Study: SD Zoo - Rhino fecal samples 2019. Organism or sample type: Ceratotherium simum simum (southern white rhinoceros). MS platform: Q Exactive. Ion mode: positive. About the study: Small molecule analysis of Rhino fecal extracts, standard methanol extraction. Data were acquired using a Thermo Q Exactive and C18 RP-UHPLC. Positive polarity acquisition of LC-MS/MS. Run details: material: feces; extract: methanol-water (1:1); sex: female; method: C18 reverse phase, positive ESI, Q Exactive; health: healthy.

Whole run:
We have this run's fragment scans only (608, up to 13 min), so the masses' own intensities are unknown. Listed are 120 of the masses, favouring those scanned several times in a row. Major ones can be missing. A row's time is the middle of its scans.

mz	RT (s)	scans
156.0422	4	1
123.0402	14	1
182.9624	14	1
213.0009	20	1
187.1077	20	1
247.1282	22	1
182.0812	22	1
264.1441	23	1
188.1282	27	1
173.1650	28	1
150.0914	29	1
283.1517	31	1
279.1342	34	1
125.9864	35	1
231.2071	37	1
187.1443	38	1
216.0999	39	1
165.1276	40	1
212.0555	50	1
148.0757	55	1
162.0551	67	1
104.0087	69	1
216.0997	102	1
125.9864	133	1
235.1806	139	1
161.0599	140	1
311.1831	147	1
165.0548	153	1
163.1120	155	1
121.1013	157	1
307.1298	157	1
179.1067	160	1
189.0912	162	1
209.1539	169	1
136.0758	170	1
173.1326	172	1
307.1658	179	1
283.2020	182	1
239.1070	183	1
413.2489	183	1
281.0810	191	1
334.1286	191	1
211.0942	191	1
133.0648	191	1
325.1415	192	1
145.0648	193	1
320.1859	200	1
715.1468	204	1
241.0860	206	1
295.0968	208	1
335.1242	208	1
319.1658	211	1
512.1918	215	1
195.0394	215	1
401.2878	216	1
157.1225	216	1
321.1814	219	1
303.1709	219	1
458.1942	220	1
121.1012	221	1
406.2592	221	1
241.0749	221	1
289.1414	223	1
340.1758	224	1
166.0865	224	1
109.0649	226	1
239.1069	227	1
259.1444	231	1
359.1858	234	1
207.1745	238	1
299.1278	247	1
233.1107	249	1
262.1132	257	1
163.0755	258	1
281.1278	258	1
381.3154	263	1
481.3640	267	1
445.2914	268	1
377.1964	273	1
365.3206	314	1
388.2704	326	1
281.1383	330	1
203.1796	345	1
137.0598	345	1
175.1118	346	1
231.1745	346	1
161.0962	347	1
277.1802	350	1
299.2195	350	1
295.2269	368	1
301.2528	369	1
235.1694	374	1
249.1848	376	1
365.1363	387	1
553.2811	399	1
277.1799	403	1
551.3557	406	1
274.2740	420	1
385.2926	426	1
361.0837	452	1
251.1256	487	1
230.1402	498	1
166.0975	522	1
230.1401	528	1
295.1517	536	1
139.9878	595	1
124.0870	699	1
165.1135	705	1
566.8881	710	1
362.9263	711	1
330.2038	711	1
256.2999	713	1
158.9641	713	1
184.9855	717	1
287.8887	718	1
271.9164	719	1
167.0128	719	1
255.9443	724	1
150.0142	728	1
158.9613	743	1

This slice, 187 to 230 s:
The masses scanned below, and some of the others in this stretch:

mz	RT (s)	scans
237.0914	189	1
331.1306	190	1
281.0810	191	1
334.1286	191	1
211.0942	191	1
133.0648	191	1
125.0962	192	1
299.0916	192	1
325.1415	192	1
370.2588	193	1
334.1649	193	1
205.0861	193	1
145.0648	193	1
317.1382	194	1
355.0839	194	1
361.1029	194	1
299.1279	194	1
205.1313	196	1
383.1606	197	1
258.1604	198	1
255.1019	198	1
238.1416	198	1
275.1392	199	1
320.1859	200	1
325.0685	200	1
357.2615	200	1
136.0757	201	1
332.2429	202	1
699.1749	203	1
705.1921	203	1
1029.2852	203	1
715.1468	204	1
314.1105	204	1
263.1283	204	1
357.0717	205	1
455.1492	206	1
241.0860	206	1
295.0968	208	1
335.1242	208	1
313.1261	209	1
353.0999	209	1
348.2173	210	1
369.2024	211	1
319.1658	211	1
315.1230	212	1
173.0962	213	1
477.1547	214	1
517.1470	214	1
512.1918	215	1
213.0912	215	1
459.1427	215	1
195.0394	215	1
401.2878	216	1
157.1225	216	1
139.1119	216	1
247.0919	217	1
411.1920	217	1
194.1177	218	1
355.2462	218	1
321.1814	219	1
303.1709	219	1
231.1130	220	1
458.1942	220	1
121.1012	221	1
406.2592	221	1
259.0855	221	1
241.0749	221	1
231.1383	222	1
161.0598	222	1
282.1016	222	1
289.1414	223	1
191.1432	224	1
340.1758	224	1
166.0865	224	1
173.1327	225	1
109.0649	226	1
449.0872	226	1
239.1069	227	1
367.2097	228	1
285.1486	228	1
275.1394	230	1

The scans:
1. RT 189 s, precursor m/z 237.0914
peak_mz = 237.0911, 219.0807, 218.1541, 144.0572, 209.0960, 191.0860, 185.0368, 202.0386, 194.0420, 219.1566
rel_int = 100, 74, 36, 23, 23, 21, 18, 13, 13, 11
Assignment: Ion C16H13O2+, likely [M+H]+ of C16H12O2; structure open.
Chance of each structure for C16H12O2 [M+H]+: 0.12 4-(4-hydroxyphenyl)naphthalen-1-ol, Oc1ccc(-c2ccc(O)c3ccccc23)cc1; 0.04 6-(4-hydroxyphenyl)naphthalen-2-ol, Oc1ccc(-c2ccc3cc(O)ccc3c2)cc1; 0.84 not listed
Peak formulas, by exact mass: 237.0911 C16H13O2+ (precursor); 219.0807 C16H11O+ (loss of H2O); 209.0960 C15H13O+ (loss of CO); 191.0860 C15H11+ (loss of CH2O2); 144.0572 C10H8O+•

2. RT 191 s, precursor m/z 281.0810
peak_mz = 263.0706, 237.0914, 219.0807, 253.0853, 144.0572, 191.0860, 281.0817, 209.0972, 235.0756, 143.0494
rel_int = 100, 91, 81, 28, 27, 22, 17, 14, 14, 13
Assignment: Composition C17H13O4+; not identified further.
Peak formulas, by exact mass: 281.0817 C17H13O4+ (precursor); 263.0706 C17H11O3+ (loss of H2O); 253.0853 C16H13O3+ (loss of CO); 237.0914 C16H13O2+ (loss of CO2); 235.0756 C16H11O2+ (loss of CH2O2); 219.0807 C16H11O+ (loss of CH2O3); 209.0972 C15H13O+ (loss of C2O3); 191.0860 C15H11+ (loss of C2H2O4); 144.0572 C10H8O+•; 143.0494 C10H7O+

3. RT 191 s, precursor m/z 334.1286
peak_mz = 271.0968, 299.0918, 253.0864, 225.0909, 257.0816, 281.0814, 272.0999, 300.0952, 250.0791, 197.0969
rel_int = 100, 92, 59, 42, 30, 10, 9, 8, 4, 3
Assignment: Composition C17H20NO6+; not identified further.
Peak formulas, by exact mass: 299.0918 C17H15O5+ (loss of H2O + NH3); 281.0814 C17H13O4+ (loss of 2 H2O + NH3); 271.0968 C16H15O4+ (loss of CH5NO2); 257.0816 C15H13O4+ (loss of C2H7NO2); 253.0864 C16H13O3+; 225.0909 C15H13O2+

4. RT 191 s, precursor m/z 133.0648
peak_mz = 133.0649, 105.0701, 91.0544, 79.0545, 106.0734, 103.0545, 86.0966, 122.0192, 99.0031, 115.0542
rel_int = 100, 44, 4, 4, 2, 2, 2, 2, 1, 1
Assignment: Composition C9H9O+; not identified further.
Peak formulas, by exact mass: 133.0649 C9H9O+ (precursor); 105.0701 C8H9+ (loss of CO); 91.0544 C7H7+ (loss of C2H2O); 79.0545 C6H7+ (loss of C3H2O)

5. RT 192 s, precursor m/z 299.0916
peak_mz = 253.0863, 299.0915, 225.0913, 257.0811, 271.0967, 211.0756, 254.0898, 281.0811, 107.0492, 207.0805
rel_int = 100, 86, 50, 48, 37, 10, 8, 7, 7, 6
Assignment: Composition C17H15O5+; not identified further.
Peak formulas, by exact mass: 299.0915 C17H15O5+ (precursor); 281.0811 C17H13O4+ (loss of H2O); 271.0967 C16H15O4+ (loss of CO); 257.0811 C15H13O4+ (loss of C2H2O); 253.0863 C16H13O3+ (loss of CH2O2); 225.0913 C15H13O2+ (loss of C2H2O3); 211.0756 C14H11O2+ (loss of C3H4O3); 207.0805 C15H11O+ (loss of C2H4O4); 107.0492 C7H7O+

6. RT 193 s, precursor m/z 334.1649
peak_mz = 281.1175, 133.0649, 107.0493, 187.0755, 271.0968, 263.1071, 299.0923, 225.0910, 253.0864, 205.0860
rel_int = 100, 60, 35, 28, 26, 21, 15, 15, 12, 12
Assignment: Ion C18H24NO5+, likely [M+NH4]+ of C18H20O5; structure open.
Peak formulas, by exact mass: 281.1175 C18H17O3+ (loss of 2 H2O + NH3); 271.0968 C16H15O4+; 263.1071 C18H15O2+; 253.0864 C16H13O3+; 225.0910 C15H13O2+; 205.0860 C12H13O3+; 187.0755 C12H11O2+; 133.0649 C9H9O+; 107.0493 C7H7O+

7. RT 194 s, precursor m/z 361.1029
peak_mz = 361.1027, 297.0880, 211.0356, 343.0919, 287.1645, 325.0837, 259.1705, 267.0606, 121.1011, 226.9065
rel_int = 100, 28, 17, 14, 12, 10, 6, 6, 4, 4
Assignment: Comes out with scan 6, and together they fit one molecule, C18H20O5, as [M+NH4]+ there and [M+2Na-H]+ here. Without that clue: Neutral losses: H2O to 343.0919, CH2O2 + H2O to 297.0880. Formula candidates: C17H17N2O7+, score 0.81. Top candidate: [M+H]+ of C17H16N2O7. Under C17H17N2O7+: fragments: 343.0919 C17H15N2O6+, 297.0880 C16H13N2O4+, 267.0606 C11H11N2O6+, 211.0356 C8H7N2O5+, 121.1011 C9H13+. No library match.

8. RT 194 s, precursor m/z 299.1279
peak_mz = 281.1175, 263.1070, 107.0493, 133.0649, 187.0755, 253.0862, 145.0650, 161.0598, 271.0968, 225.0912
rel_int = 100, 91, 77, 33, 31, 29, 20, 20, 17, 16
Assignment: Elutes with scan 6, and the two masses fit one molecule, C18H20O5, as [M+NH4]+ there and [M+H-H2O]+ here. Going by this scan only: Level 3: C18H18O4 | [M+H]+ | Enterolactone or isomer | c1(O)cccc(CC2COC(=O)C2Cc2cccc(O)c2)c1.
Peak formulas, by exact mass: 281.1175 C18H17O3+ (loss of H2O); 263.1070 C18H15O2+ (loss of 2 H2O); 187.0755 C12H11O2+; 161.0598 C10H9O2+; 145.0650 C10H9O+; 133.0649 C9H9O+; 107.0493 C7H7O+

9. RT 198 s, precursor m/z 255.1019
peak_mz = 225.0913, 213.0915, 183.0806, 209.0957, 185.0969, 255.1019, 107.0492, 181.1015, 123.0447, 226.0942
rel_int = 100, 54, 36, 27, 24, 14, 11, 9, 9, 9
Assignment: Composition C16H15O3+; not identified further.
Peak formulas, by exact mass: 255.1019 C16H15O3+ (precursor); 225.0913 C15H13O2+ (loss of CH2O); 213.0915 C14H13O2+ (loss of C2H2O); 209.0957 C15H13O+ (loss of CH2O2); 185.0969 C13H13O+ (loss of C3H2O2); 183.0806 C13H11O+ (loss of C3H4O2); 181.1015 C14H13+ (loss of C2H2O3); 123.0447 C7H7O2+; 107.0492 C7H7O+

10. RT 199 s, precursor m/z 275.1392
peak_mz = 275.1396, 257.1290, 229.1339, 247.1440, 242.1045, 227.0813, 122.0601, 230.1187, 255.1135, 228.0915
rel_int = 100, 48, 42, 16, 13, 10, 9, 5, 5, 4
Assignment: Ion C15H19N2O3+, likely [M+H]+ of C15H18N2O3; structure open.
Peak formulas, by exact mass: 275.1396 C15H19N2O3+ (precursor); 257.1290 C15H17N2O2+ (loss of H2O); 247.1440 C14H19N2O2+ (loss of CO); 242.1045 C14H14N2O2+•; 230.1187 C14H16NO2+ (loss of CH3NO); 229.1339 C14H17N2O+ (loss of CH2O2); 227.0813 C13H11N2O2+; 122.0601 C7H8NO+

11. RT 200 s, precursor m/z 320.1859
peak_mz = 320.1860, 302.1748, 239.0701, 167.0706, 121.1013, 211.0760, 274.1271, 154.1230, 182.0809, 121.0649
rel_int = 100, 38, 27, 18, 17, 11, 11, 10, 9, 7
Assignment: Composition C18H26NO4+; not identified further.
Peak formulas, by exact mass: 320.1860 C18H26NO4+ (precursor); 302.1748 C18H24NO3+ (loss of H2O); 182.0809 C9H12NO3+; 167.0706 C9H11O3+; 154.1230 C9H16NO+; 121.1013 C9H13+; 121.0649 C8H9O+

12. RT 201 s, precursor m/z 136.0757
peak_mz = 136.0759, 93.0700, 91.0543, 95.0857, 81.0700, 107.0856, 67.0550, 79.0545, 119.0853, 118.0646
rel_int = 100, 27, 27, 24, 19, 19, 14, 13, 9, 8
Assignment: Composition C8H10NO+; not identified further.
Peak formulas, by exact mass: 136.0759 C8H10NO+ (precursor); 118.0646 C8H8N+ (loss of H2O); 93.0700 C7H9+ (loss of HNCO); 91.0543 C7H7+ (loss of CH3NO); 81.0700 C6H9+ (loss of C2HNO); 79.0545 C6H7+ (loss of C2H3NO); 67.0550 C5H7+ (loss of C3H3NO)

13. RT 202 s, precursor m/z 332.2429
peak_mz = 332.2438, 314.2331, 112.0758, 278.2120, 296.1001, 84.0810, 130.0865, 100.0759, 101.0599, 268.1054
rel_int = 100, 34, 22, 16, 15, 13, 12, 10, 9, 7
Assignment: Ion C17H34NO5+, likely [M+H]+ of C17H33NO5; structure open.
Chance of each structure for C17H33NO5 [M+H]+: 0.11 O=C(O)CCCCCCCCCC(O)CNCCCCC(=O)O (in silico); 0.89 not listed
Peak formulas, by exact mass: 332.2438 C17H34NO5+ (precursor); 314.2331 C17H32NO4+ (loss of H2O); 278.2120 C17H28NO2+ (loss of 3 H2O); 130.0865 C6H12NO2+; 112.0758 C6H10NO+; 101.0599 C5H9O2+; 100.0759 C5H10NO+; 84.0810 C5H10N+

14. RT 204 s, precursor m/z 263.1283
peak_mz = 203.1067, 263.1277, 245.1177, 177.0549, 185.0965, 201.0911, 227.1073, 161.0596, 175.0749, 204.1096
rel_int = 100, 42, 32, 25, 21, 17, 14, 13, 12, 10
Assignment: Composition C15H19O4+; not identified further.
Peak formulas, by exact mass: 263.1277 C15H19O4+ (precursor); 245.1177 C15H17O3+ (loss of H2O); 227.1073 C15H15O2+ (loss of 2 H2O); 203.1067 C13H15O2+ (loss of C2H4O2); 201.0911 C13H13O2+ (loss of C2H6O2); 185.0965 C13H13O+ (loss of C2H6O3); 177.0549 C10H9O3+ (loss of C5H10O); 175.0749 C11H11O2+ (loss of C4H8O2); 161.0596 C10H9O2+

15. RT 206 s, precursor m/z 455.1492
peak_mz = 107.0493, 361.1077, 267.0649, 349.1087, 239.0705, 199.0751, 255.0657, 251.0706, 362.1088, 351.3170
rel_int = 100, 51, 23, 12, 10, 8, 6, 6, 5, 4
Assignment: Ion C28H23O6+, likely [M+H]+ of C28H22O6; structure open.
Chance of each structure for C28H22O6 [M+H]+: 0.36 Ampelopsin F, Oc1ccc(C2c3c(O)cc(O)cc3C3c4c(O)cc(O)cc4C2C3c2ccc(O)cc2)cc1; 0.19 Oc1ccc(CC2=C(c3cc(O)cc(O)c3)C(c3ccc(O)cc3)c3c(O)cc(O)cc32)cc1; 0.17 Pallidol, Oc1ccc(C2c3c(O)cc(O)cc3C3C(c4ccc(O)cc4)c4c(O)cc(O)cc4C23)cc1; 0.05 Ampelopsin D, Oc1ccc(C=C2c3cc(O)cc(O)c3C(c3cc(O)cc(O)c3)C2c2ccc(O)cc2)cc1; 0.03 Oc1ccc(C2c3cc(O)cc(O)c3C3C(c4ccc(O)cc4)c4cc(O)cc(O)c4C23)cc1; 0.20 not listed
Peak formulas, by exact mass: 361.1077 C22H17O5+ (loss of C6H6O); 267.0649 C16H11O4+; 255.0657 C15H11O4+; 251.0706 C16H11O3+; 239.0705 C15H11O3+; 199.0751 C13H11O2+; 107.0493 C7H7O+

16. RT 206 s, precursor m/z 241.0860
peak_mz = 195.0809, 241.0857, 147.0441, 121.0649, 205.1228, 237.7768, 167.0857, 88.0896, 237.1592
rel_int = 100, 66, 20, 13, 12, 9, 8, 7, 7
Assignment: Ion C15H13O3+, likely [M+H]+ of C15H12O3; structure open.
Chance of each structure for C15H12O3 [M+H]+: 0.22 2-(6H-benzo[c]chromen-3-yl)acetic acid, O=C(O)Cc1ccc2c(c1)OCc1ccccc1-2; 0.78 not listed
Peak formulas, by exact mass: 241.0857 C15H13O3+ (precursor); 195.0809 C14H11O+ (loss of CH2O2); 167.0857 C13H11+ (loss of C2H2O3); 147.0441 C9H7O2+ (loss of C6H6O); 121.0649 C8H9O+

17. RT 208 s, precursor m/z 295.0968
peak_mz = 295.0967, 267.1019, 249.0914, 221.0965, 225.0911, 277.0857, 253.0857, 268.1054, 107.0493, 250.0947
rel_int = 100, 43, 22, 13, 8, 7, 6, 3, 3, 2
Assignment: Composition C18H15O4+; not identified further.
Peak formulas, by exact mass: 295.0967 C18H15O4+ (precursor); 277.0857 C18H13O3+ (loss of H2O); 267.1019 C17H15O3+ (loss of CO); 253.0857 C16H13O3+ (loss of C2H2O); 249.0914 C17H13O2+ (loss of CH2O2); 225.0911 C15H13O2+ (loss of C3H2O2); 221.0965 C16H13O+ (loss of C2H2O3); 107.0493 C7H7O+

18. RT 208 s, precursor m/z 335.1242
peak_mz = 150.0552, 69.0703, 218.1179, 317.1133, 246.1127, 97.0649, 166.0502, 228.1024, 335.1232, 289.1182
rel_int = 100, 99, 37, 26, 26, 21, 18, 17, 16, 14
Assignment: Composition C16H19N2O6+; not identified further.
Peak formulas, by exact mass: 335.1232 C16H19N2O6+ (precursor); 317.1133 C16H17N2O5+ (loss of H2O); 289.1182 C15H17N2O4+ (loss of CH2O2); 246.1127 C14H16NO3+ (loss of C2H3NO3); 228.1024 C14H14NO2+; 218.1179 C13H16NO2+; 166.0502 C8H8NO3+; 150.0552 C8H8NO2+; 97.0649 C6H9O+; 69.0703 C5H9+

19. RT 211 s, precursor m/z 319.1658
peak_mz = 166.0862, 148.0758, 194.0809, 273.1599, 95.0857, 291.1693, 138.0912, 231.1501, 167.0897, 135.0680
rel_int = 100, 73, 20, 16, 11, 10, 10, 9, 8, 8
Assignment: Ion C17H23N2O4+, likely [M+H]+ of C17H22N2O4; structure open.
Peak formulas, by exact mass: 273.1599 C16H21N2O2+ (loss of CH2O2); 231.1501 C14H19N2O+ (loss of C3H4O3); 194.0809 C10H12NO3+; 166.0862 C9H12NO2+; 148.0758 C9H10NO+; 138.0912 C8H12NO+; 95.0857 C7H11+

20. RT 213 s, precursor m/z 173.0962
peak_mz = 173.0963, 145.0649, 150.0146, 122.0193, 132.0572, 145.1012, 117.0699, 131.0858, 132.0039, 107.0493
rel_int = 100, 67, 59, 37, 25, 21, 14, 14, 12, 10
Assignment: Composition C12H13O+; not identified further.
Peak formulas, by exact mass: 173.0963 C12H13O+ (precursor); 145.1012 C11H13+ (loss of CO); 145.0649 C10H9O+ (loss of C2H4); 132.0572 C9H8O+•; 131.0858 C10H11+ (loss of C2H2O); 117.0699 C9H9+ (loss of C3H4O); 107.0493 C7H7O+ (loss of C5H6)

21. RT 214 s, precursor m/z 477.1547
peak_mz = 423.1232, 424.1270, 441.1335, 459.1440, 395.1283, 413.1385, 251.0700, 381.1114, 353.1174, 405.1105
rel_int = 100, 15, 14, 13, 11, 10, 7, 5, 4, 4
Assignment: Ion C27H25O8+, likely [M+H]+ of C27H24O8; structure open.
Peak formulas, by exact mass: 459.1440 C27H23O7+ (loss of H2O); 441.1335 C27H21O6+ (loss of 2 H2O); 423.1232 C27H19O5+ (loss of 3 H2O); 413.1385 C26H21O5+ (loss of CH2O2 + H2O); 395.1283 C26H19O4+; 353.1174 C24H17O3+; 251.0700 C16H11O3+

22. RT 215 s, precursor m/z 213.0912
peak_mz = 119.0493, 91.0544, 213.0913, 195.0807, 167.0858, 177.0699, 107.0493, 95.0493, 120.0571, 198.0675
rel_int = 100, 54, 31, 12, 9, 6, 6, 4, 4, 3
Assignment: Composition C14H13O2+; not identified further. Class: Stilbenes.
Peak formulas, by exact mass: 213.0913 C14H13O2+ (precursor); 195.0807 C14H11O+ (loss of H2O); 177.0699 C14H9+ (loss of 2 H2O); 167.0858 C13H11+ (loss of CH2O2); 119.0493 C8H7O+ (loss of C6H6O); 107.0493 C7H7O+; 95.0493 C6H7O+; 91.0544 C7H7+

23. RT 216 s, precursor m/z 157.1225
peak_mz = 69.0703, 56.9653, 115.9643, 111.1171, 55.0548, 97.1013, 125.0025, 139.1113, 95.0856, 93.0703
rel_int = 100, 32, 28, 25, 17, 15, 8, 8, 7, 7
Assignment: Ion C9H17O2+, likely [M+H]+ of C9H16O2; structure open.
Peak formulas, by exact mass: 139.1113 C9H15O+ (loss of H2O); 111.1171 C8H15+ (loss of CH2O2); 97.1013 C7H13+ (loss of C2H4O2); 95.0856 C7H11+ (loss of C2H6O2); 93.0703 C7H9+; 69.0703 C5H9+ (loss of C4H8O2); 55.0548 C4H7+

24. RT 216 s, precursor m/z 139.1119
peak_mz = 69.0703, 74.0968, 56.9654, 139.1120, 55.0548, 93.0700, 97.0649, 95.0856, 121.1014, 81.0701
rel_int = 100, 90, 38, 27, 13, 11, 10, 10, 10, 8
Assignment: Appears at about the same time as scan 23, and together they fit one molecule, C9H16O2, as [M+H]+ there and [M+H-H2O]+ here. The ion is then C9H15O+.
Chance of each structure: 0.10 Trans,cis-2,6-Nonadienal, CCC=CCCC=CC=O as [M+H]+; 0.05 4-Hydroxynonenal, CCCCCC(O)C=CC=O as [M+H-H2O]+; 0.03 2-prop-2-enylcyclohexan-1-one, C=CCC1CCCCC1=O as [M+H]+; 0.82 not listed
Peak formulas, by exact mass: 139.1120 C9H15O+ (precursor); 121.1014 C9H13+ (loss of H2O); 97.0649 C6H9O+ (loss of C3H6); 95.0856 C7H11+ (loss of C2H4O); 93.0700 C7H9+ (loss of C2H6O); 81.0701 C6H9+ (loss of C3H6O); 69.0703 C5H9+ (loss of C4H6O); 55.0548 C4H7+ (loss of C5H8O)

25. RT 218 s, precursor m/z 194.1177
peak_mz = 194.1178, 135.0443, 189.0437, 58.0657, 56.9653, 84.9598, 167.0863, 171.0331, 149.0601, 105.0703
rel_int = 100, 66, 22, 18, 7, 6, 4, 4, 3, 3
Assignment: Composition C11H16NO2+; not identified further.
Chance of each structure for C11H16NO2 [M]+: 0.33 (4-carboxyphenyl)methyl-trimethylazanium, C[N+](C)(C)Cc1ccc(C(=O)O)cc1; 0.13 (3-carboxyphenyl)methyl-trimethylazanium, C[N+](C)(C)Cc1cccc(C(=O)O)c1; 0.54 not listed
Peak formulas, by exact mass: 194.1178 C11H16NO2+ (precursor); 135.0443 C8H7O2+ (loss of C3H9N); 58.0657 C3H8N+

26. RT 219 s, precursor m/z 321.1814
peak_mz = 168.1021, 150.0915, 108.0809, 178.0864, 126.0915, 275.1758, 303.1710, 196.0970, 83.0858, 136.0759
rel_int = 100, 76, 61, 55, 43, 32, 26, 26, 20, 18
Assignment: Ion C17H25N2O4+, likely [M+H]+ of C17H24N2O4; structure open.
Peak formulas, by exact mass: 303.1710 C17H23N2O3+ (loss of H2O); 275.1758 C16H23N2O2+ (loss of CH2O2); 196.0970 C10H14NO3+; 178.0864 C10H12NO2+; 168.1021 C9H14NO2+; 150.0915 C9H12NO+; 136.0759 C8H10NO+; 126.0915 C7H12NO+; 108.0809 C7H10N+; 83.0858 C6H11+

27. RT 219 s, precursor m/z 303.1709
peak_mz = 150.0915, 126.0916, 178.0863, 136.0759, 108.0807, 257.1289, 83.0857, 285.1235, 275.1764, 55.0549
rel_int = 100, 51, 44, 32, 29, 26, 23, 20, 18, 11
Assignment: Appears at about the same time as scan 26, and the two masses fit one molecule, C17H24N2O4, as [M+H]+ there and [M+H-H2O]+ here. So this ion is probably C17H23N2O3+.
Peak formulas, by exact mass: 275.1764 C16H23N2O2+ (loss of CO); 257.1289 C15H17N2O2+ (loss of C2H6O); 178.0863 C10H12NO2+; 150.0915 C9H12NO+; 136.0759 C8H10NO+; 126.0916 C7H12NO+; 108.0807 C7H10N+; 83.0857 C6H11+; 55.0549 C4H7+

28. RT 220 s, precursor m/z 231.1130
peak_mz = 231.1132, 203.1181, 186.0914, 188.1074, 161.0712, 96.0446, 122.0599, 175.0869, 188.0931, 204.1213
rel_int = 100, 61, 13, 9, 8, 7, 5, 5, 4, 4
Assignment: Composition C13H15N2O2+; not identified further.
Peak formulas, by exact mass: 231.1132 C13H15N2O2+ (precursor); 203.1181 C12H15N2O+ (loss of CO); 188.1074 C12H14NO+ (loss of HNCO); 186.0914 C12H12NO+ (loss of CH3NO); 175.0869 C10H11N2O+ (loss of C3H4O); 161.0712 C9H9N2O+ (loss of C4H6O); 122.0599 C7H8NO+; 96.0446 C5H6NO+

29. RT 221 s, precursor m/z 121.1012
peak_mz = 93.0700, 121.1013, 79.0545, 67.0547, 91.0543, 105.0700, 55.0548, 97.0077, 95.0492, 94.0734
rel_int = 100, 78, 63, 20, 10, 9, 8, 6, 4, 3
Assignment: Composition C9H13+; not identified further.
Peak formulas, by exact mass: 121.1013 C9H13+ (precursor); 105.0700 C8H9+ (loss of CH4); 93.0700 C7H9+ (loss of C2H4); 91.0543 C7H7+ (loss of C2H6); 79.0545 C6H7+ (loss of C3H6); 67.0547 C5H7+ (loss of C4H6); 55.0548 C4H7+ (loss of C5H6)

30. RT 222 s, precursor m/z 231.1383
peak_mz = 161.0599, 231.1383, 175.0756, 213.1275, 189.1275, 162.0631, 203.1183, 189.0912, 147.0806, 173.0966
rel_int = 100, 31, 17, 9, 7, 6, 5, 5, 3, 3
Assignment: Composition C15H19O2+; not identified further.
Peak formulas, by exact mass: 231.1383 C15H19O2+ (precursor); 213.1275 C15H17O+ (loss of H2O); 189.1275 C13H17O+ (loss of C2H2O); 189.0912 C12H13O2+ (loss of C3H6); 175.0756 C11H11O2+ (loss of C4H8); 161.0599 C10H9O2+ (loss of C5H10)

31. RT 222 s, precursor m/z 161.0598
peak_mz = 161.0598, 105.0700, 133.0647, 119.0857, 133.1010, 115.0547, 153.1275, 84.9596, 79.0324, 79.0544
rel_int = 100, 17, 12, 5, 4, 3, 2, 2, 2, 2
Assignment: Composition C10H9O2+; not identified further.
Peak formulas, by exact mass: 161.0598 C10H9O2+ (precursor); 133.0647 C9H9O+ (loss of CO); 115.0547 C9H7+ (loss of CH2O2); 105.0700 C8H9+ (loss of C2O2); 79.0544 C6H7+ (loss of C4H2O2)

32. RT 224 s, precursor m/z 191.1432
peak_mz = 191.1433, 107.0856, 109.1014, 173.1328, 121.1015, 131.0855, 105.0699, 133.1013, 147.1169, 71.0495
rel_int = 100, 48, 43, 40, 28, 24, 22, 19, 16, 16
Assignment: Composition C13H19O+; not identified further.
Chance of each structure for C13H18O [M+H]+: 0.25 4-(2,6,6-trimethylcyclohex-2-en-1-ylidene)but-3-en-2-one, CC(=O)C=C=C1C(C)=CCCC1(C)C; 0.07 4-(6,6-dimethyl-2-bicyclo[3.1.1]hept-2-enyl)but-3-en-2-one, CC(=O)C=CC1=CCC2CC1C2(C)C; 0.04 6,10-dimethylundeca-3,5,7,9-tetraen-2-one, CC(=O)C=CC=C(C)C=CC=C(C)C; 0.04 CC(=O)C=CC1=C(C)CC2C1C2(C)C; 0.60 not listed
Peak formulas, by exact mass: 191.1433 C13H19O+ (precursor); 173.1328 C13H17+ (loss of H2O); 147.1169 C11H15+ (loss of C2H4O); 133.1013 C10H13+ (loss of C3H6O); 131.0855 C10H11+ (loss of C3H8O); 121.1015 C9H13+ (loss of C4H6O); 109.1014 C8H13+ (loss of C5H6O); 107.0856 C8H11+ (loss of C5H8O); 105.0699 C8H9+ (loss of C5H10O); 71.0495 C4H7O+

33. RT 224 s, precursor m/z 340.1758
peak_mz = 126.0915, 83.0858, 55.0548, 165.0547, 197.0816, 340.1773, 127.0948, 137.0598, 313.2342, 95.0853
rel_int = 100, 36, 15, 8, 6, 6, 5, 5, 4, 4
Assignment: Best ion formula, uncertain: C17H26NO6+.
Peak formulas, by exact mass: 340.1773 C17H26NO6+ (precursor); 197.0816 C10H13O4+; 165.0547 C9H9O3+; 137.0598 C8H9O2+; 126.0915 C7H12NO+; 95.0853 C7H11+; 83.0858 C6H11+; 55.0548 C4H7+

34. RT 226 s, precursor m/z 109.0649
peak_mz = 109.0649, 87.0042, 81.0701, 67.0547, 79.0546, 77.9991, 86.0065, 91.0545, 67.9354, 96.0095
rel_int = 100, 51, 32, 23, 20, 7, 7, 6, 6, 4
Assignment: Composition C7H9O+; not identified further.
Peak formulas, by exact mass: 109.0649 C7H9O+ (precursor); 91.0545 C7H7+ (loss of H2O); 81.0701 C6H9+ (loss of CO); 79.0546 C6H7+ (loss of CH2O); 67.0547 C5H7+ (loss of C2H2O)

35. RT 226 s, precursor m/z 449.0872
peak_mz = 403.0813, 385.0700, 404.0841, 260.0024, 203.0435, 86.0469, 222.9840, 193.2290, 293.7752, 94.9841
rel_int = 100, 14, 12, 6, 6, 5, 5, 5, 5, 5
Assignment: Best ion formula, uncertain: C24H17O9+. A better scan would help confirm this.
Peak formulas, by exact mass: 403.0813 C23H15O7+ (loss of CH2O2); 385.0700 C23H13O6+ (loss of CH2O2 + H2O)

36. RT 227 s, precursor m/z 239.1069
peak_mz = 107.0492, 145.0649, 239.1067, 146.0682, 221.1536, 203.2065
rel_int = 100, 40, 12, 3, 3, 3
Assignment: Ion C16H15O2+, likely [M+H]+ of C16H14O2; structure open.
Chance of each structure for C16H14O2 [M+H]+: 0.06 4-[(4-prop-2-ynoxyphenyl)methyl]phenol, C#CCOc1ccc(Cc2ccc(O)cc2)cc1; 0.03 2-(4H-chromen-2-ylmethyl)phenol, Oc1ccccc1CC1=CCc2ccccc2O1; 0.03 2-(2,3-dihydro-1-benzofuran-2-yl)-2,3-dihydro-1-benzofuran, c1ccc2c(c1)CC(C1Cc3ccccc3O1)O2; 0.88 not listed
Peak formulas, by exact mass: 239.1067 C16H15O2+ (precursor); 145.0649 C10H9O+ (loss of C6H6O); 107.0492 C7H7O+

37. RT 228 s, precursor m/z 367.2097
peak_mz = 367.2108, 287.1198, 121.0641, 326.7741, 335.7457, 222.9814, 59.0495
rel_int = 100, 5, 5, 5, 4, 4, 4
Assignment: Best ion formula, uncertain: C18H32NaO6+. A better scan would help confirm this.

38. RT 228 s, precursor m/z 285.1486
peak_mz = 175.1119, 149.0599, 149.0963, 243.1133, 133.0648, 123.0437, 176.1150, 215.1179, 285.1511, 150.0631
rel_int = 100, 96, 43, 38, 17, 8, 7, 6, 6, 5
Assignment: Composition C18H21O3+; not identified further.
Peak formulas, by exact mass: 285.1511 C18H21O3+ (precursor); 175.1119 C12H15O+; 149.0963 C10H13O+; 149.0599 C9H9O2+; 133.0648 C9H9O+; 123.0437 C7H7O2+

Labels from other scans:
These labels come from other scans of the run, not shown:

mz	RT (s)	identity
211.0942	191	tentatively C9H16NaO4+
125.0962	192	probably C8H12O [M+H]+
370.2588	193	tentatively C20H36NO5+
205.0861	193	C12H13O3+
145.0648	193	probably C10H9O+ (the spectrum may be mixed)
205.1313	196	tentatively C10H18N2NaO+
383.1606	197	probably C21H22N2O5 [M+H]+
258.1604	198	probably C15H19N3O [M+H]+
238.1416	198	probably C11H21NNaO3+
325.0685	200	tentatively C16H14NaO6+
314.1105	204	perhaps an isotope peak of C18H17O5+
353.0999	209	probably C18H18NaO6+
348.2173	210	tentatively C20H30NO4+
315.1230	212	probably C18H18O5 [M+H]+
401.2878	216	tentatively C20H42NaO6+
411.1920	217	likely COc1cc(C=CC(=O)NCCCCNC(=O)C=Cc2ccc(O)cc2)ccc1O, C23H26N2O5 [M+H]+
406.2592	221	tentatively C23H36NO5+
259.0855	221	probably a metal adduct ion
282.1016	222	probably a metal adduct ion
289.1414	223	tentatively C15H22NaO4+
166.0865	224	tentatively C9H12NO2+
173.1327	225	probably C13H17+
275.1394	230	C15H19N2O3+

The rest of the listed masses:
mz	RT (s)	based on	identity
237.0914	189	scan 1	probably C16H12O2 [M+H]+
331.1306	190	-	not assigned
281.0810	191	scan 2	C17H13O4+
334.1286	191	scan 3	C17H20NO6+
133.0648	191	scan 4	C9H9O+
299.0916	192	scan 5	C17H15O5+
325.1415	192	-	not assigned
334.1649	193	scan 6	probably C18H20O5 [M+NH4]+
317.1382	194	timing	probably [M+H]+ of the molecule that gives 334.1649 (C18H20O5)
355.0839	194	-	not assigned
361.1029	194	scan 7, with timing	probably [M+2Na-H]+ of the molecule that gives 334.1649 (C18H20O5)
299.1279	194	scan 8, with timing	tentatively Enterolactone or an isomer, C18H18O4 [M+H]+, though it may just be [M+H-H2O]+ of the molecule that gives 334.1649 (C18H20O5)
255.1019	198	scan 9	C16H15O3+
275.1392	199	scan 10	probably C15H18N2O3 [M+H]+
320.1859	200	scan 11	C18H26NO4+
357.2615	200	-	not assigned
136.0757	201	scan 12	C8H10NO+
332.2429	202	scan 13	probably C17H33NO5 [M+H]+
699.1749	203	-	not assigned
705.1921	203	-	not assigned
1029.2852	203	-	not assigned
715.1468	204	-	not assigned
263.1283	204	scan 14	C15H19O4+
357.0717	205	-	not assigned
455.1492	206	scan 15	probably C28H22O6 [M+H]+
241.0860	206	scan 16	probably C15H12O3 [M+H]+
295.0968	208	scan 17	C18H15O4+
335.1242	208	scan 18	C16H19N2O6+
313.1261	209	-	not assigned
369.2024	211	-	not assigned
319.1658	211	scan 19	probably C17H22N2O4 [M+H]+
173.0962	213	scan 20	C12H13O+
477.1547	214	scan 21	probably C27H24O8 [M+H]+
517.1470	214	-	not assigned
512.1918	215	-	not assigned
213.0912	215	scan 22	C14H13O2+
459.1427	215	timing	probably [M+H-H2O]+ of the molecule that gives 477.1547 (C27H24O8)
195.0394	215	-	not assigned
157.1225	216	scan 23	probably C9H16O2 [M+H]+
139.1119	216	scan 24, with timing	probably [M+H-H2O]+ of the molecule that gives 157.1225 (C9H16O2)
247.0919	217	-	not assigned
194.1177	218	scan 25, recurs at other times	C11H16NO2+ (perhaps background, or a peak's tail)
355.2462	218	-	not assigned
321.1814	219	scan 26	probably C17H24N2O4 [M+H]+
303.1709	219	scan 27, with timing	probably [M+H-H2O]+ of the molecule that gives 321.1814 (C17H24N2O4)
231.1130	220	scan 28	C13H15N2O2+
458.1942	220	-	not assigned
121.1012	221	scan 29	C9H13+
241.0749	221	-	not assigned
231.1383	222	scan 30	C15H19O2+
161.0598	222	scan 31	C10H9O2+
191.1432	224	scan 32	C13H19O+
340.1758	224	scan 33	tentatively C17H26NO6+
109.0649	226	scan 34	C7H9O+
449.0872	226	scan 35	tentatively C24H17O9+
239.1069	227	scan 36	probably C16H14O2 [M+H]+
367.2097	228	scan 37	tentatively C18H32NaO6+
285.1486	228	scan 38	C18H21O3+

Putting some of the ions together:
- At 193 s, 3 masses probably come from one molecule, C18H20O5: 334.1649 [M+NH4]+, 317.1382 [M+H]+ and 361.1029 [M+2Na-H]+.
- At 214 s, 2 masses probably come from one molecule, C27H24O8: 477.1547 [M+H]+ and 459.1427 [M+H-H2O]+.
- At 216 s, 2 masses probably come from one molecule, C9H16O2: 157.1225 [M+H]+ and 139.1119 [M+H-H2O]+.
- At 219 s, 2 masses probably come from one molecule, C17H24N2O4: 321.1814 [M+H]+ and 303.1709 [M+H-H2O]+.